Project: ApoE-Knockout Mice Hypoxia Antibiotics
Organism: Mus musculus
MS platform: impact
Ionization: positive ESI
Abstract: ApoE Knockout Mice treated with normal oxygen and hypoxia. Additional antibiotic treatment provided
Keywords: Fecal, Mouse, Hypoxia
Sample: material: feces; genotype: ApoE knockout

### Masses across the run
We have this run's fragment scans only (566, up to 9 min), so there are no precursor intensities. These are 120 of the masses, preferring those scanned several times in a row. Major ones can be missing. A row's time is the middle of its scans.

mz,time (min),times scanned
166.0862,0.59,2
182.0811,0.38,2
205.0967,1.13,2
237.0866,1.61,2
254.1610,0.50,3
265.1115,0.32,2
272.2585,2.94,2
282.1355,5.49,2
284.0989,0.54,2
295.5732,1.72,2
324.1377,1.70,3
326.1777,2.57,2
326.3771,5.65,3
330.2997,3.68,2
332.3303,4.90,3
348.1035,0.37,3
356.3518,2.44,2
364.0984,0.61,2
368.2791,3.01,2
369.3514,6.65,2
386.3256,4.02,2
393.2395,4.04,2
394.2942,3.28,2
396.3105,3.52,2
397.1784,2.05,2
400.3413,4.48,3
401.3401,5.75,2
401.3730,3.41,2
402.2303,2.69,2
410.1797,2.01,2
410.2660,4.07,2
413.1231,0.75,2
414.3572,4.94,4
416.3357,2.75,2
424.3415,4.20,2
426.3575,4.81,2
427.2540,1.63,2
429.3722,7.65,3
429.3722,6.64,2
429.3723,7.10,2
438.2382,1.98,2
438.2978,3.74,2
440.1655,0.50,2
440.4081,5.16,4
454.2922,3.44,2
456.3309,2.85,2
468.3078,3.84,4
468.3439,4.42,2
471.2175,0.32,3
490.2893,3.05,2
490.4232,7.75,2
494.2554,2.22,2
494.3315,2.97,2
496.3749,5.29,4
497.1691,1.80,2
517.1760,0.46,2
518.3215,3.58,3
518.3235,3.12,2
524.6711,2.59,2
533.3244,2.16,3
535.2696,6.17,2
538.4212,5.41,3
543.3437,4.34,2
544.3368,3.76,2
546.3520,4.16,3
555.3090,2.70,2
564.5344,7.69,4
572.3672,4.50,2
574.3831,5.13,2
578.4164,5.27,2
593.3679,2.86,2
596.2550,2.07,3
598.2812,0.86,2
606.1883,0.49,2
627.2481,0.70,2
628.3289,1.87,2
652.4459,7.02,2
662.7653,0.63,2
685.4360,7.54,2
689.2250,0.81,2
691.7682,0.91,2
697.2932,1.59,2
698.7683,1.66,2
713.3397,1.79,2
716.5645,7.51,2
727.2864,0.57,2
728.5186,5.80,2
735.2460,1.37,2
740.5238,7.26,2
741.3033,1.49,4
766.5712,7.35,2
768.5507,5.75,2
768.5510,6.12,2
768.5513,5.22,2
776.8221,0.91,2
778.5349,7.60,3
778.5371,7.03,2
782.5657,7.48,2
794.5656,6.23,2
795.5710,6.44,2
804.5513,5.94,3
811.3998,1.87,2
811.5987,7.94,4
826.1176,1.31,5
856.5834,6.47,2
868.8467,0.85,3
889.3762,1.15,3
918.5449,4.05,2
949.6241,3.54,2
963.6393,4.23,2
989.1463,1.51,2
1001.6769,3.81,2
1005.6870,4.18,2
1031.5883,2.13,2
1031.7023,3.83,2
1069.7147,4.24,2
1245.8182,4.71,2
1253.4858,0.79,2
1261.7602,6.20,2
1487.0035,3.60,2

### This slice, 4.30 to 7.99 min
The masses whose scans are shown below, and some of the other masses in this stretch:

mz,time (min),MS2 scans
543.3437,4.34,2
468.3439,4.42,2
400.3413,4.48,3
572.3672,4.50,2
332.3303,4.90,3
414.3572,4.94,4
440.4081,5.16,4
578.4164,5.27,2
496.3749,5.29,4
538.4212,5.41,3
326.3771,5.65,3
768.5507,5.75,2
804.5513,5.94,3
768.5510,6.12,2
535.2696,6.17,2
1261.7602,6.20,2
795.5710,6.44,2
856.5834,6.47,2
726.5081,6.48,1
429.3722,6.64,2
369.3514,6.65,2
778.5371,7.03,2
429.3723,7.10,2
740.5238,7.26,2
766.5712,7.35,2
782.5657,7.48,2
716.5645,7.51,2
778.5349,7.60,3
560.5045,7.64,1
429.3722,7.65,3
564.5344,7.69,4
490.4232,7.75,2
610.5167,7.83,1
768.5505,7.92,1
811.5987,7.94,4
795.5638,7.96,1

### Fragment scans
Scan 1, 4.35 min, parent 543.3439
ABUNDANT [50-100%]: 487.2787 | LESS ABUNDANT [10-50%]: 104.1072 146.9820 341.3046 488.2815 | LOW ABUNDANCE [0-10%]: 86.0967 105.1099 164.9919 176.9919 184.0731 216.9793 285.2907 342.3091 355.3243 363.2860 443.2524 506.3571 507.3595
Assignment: Small ions: 104.1072 C5H14NO+, 86.0967 C5H12N+. Commonly read as 104.1072 (choline), though other structures fit.

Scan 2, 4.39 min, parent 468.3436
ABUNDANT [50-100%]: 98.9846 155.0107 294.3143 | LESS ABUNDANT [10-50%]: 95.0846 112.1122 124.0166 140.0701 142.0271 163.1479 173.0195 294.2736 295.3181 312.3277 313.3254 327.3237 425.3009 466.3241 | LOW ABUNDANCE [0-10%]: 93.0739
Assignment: Composition C23H51NO6P+; not identified further. Likely class: Glycerophospholipids.
Peak assignments:
95.0846: C7H11+
98.9846: H4O4P+
112.1122: C7H14N+
140.0701: C7H10NO2+
155.0107: C3H8O5P+
163.1479: C12H19+
294.3143: C20H40N+
327.3237: C21H43O2+ loss of C2H8NO4P
425.3009: C21H46O6P+ loss of C2H5N

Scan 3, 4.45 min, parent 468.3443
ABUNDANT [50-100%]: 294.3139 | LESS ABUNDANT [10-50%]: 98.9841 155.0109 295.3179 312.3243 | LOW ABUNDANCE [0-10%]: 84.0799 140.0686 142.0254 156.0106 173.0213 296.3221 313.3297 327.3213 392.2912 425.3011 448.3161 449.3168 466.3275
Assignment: Probably LPE O-18:0, C23H50NO6P, as [M+H]+.
Peak assignments:
98.9841: H4O4P+
142.0254: C2H9NO4P+
155.0109: C3H8O5P+
294.3139: C20H40N+
312.3243: C20H42NO+ loss of C3H9O5P
392.2912: C20H43NO4P+ loss of C3H8O2

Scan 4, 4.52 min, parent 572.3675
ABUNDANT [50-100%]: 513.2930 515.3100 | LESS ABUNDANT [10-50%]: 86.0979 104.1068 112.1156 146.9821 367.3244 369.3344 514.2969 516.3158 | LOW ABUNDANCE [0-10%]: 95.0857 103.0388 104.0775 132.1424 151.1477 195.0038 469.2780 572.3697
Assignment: Likely formula C28H56NO7P ([M+Na]+, ion C28H56NNaO7P+). Likely class: Glycerophospholipids.
Peak assignments:
95.0857: C7H11+
103.0388: C4H7O3+
104.1068: C5H14NO+
146.9821: C2H5NaO4P+
151.1477: C11H19+
367.3244: C26H41N+•
369.3344: C23H45O3+
513.2930: C25H47NaO7P+ loss of C3H9N
515.3100: C25H49NaO7P+ loss of C3H7N
572.3697: C28H56NNaO7P+ precursor

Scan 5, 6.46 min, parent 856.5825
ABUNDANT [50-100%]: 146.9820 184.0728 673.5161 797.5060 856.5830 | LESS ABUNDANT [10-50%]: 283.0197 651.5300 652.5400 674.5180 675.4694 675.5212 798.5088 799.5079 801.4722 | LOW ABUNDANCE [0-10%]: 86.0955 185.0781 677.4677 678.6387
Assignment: Tentatively the lipid PC 40:6 (C48H84NO8P, [M+Na]+).
Peak assignments:
86.0955: C5H12N+
146.9820: C2H5NaO4P+
675.4694: C38H69NaO6P+ loss of C10H15NO2
677.4677: C41H67NaO4P+ loss of C7H17NO4
797.5060: C45H75NaO8P+ loss of C3H9N
856.5830: C48H84NNaO8P+ precursor

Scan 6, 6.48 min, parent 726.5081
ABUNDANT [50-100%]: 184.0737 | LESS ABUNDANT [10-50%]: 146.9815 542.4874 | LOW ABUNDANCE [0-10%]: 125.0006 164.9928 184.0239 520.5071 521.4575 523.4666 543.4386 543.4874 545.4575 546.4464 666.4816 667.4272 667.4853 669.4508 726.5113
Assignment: Likely formula C40H72NO8P ([M+H]+, ion C40H73NO8P+). A better scan would help confirm this.
Peak assignments:
184.0737: C5H15NO4P+
543.4386: C35H59O4+ loss of C5H14NO4P
666.4816: C38H69NO6P+ loss of C2H4O2
726.5113: C40H73NO8P+ precursor

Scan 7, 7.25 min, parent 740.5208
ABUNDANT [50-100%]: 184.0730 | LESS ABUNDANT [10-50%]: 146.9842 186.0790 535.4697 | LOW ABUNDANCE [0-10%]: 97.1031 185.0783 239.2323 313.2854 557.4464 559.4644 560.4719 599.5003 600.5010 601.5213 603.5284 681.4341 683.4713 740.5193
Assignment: Composition C41H75NO8P+; not identified further.
Peak assignments:
146.9842: C4H4O4P+
184.0730: C5H15NO4P+
535.4697: C34H63O4+
599.5003: C39H67O4+ loss of C2H8NO4P
740.5193: C41H75NO8P+ precursor

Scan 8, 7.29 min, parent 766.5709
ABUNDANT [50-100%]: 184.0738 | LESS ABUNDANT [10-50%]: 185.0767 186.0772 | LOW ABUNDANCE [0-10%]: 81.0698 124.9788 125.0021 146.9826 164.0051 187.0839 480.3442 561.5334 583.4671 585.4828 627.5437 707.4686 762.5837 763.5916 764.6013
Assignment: Composition C44H81NO7P+; not identified further. Likely class: Glycerophospholipids.
Peak assignments:
184.0738: C5H15NO4P+

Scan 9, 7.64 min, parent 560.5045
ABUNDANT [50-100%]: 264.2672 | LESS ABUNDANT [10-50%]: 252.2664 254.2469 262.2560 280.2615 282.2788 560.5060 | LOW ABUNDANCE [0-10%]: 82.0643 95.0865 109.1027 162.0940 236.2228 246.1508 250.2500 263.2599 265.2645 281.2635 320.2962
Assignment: [M+H]+ of Cer 36:4;O2, C36H65NO3.
Peak assignments:
82.0643: C5H8N+
254.2469: C16H32NO+
264.2672: C18H34N+
280.2615: C18H34NO+
282.2788: C18H36NO+
560.5060: C36H66NO3+ precursor

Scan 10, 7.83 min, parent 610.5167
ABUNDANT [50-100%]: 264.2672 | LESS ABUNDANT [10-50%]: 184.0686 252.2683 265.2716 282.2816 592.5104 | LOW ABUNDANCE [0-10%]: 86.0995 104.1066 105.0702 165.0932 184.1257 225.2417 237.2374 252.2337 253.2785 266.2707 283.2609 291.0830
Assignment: Probably Cer 40:7;O2, C40H67NO3, as [M+H]+.
Peak assignments:
104.1066: C5H14NO+
105.0702: C8H9+
252.2683: C17H34N+
264.2672: C18H34N+
592.5104: C40H66NO2+ loss of H2O

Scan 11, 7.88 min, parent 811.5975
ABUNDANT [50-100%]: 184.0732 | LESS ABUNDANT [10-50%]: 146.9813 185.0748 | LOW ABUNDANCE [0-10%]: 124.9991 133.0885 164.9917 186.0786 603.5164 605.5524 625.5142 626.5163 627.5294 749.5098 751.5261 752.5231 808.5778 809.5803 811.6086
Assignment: Best ion formula, uncertain: C45H84N2O8P+. This ion alone may not settle the call.
Peak assignments:
184.0732: C5H15NO4P+
751.5261: C43H76O8P+ loss of C2H8N2

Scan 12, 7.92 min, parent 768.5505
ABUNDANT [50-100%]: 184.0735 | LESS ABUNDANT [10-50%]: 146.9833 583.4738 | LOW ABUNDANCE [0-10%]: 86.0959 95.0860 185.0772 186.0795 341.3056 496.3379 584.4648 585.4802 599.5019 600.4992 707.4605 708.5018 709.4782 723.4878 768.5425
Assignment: Likely formula C43H78NO8P ([M+H]+, ion C43H79NO8P+). Likely class: Glycerophospholipids.
Peak assignments:
86.0959: C5H12N+
95.0860: C7H11+
146.9833: C4H4O4P+
184.0735: C5H15NO4P+
341.3056: C21H41O3+
496.3379: C24H51NO7P+
599.5019: C39H67O4+ loss of C4H12NO4P
600.4992: C38H66NO4+ loss of C5H13O4P
709.4782: C40H70O8P+ loss of C3H9N

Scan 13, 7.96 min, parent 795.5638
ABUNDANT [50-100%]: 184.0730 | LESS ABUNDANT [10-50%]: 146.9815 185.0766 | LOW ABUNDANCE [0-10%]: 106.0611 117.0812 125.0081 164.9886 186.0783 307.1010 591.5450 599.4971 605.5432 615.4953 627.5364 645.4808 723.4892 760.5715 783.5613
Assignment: Probably PC 36:6, C44H76NO8P, as [M+NH4]+.
Peak assignments:
184.0730: C5H15NO4P+

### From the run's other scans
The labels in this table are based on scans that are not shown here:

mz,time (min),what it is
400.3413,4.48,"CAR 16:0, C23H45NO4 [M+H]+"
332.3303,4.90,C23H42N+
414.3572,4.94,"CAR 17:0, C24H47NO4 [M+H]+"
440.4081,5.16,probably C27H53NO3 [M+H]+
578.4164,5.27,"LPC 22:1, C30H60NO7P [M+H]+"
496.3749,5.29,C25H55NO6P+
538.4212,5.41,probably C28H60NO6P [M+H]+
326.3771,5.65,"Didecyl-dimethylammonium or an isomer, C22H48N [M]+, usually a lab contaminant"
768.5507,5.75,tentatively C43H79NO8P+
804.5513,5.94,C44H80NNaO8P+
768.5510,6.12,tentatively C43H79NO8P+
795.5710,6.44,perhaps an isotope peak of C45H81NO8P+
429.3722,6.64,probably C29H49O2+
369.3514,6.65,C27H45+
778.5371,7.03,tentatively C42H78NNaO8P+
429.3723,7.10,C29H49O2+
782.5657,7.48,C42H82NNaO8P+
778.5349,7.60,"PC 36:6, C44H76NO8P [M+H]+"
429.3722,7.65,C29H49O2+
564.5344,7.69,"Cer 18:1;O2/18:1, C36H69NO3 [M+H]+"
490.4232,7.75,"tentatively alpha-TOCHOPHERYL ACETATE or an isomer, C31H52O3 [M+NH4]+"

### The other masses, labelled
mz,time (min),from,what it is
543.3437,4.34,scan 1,unlabelled
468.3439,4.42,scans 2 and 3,"likely LPE O-18:0, C23H50NO6P [M+H]+"
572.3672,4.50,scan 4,probably C28H56NO7P [M+Na]+
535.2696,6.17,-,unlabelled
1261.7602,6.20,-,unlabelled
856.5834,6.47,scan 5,"tentatively PC 40:6, C48H84NO8P [M+Na]+"
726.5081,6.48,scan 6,probably C40H72NO8P [M+H]+
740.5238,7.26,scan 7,C41H75NO8P+
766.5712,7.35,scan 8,C44H81NO7P+
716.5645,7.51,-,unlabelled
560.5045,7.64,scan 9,"Cer 36:4;O2, C36H65NO3 [M+H]+"
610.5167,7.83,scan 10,"likely Cer 40:7;O2, C40H67NO3 [M+H]+"
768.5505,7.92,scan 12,probably C43H78NO8P [M+H]+
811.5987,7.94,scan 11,tentatively C45H84N2O8P+
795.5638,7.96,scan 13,"likely PC 36:6, C44H76NO8P [M+NH4]+"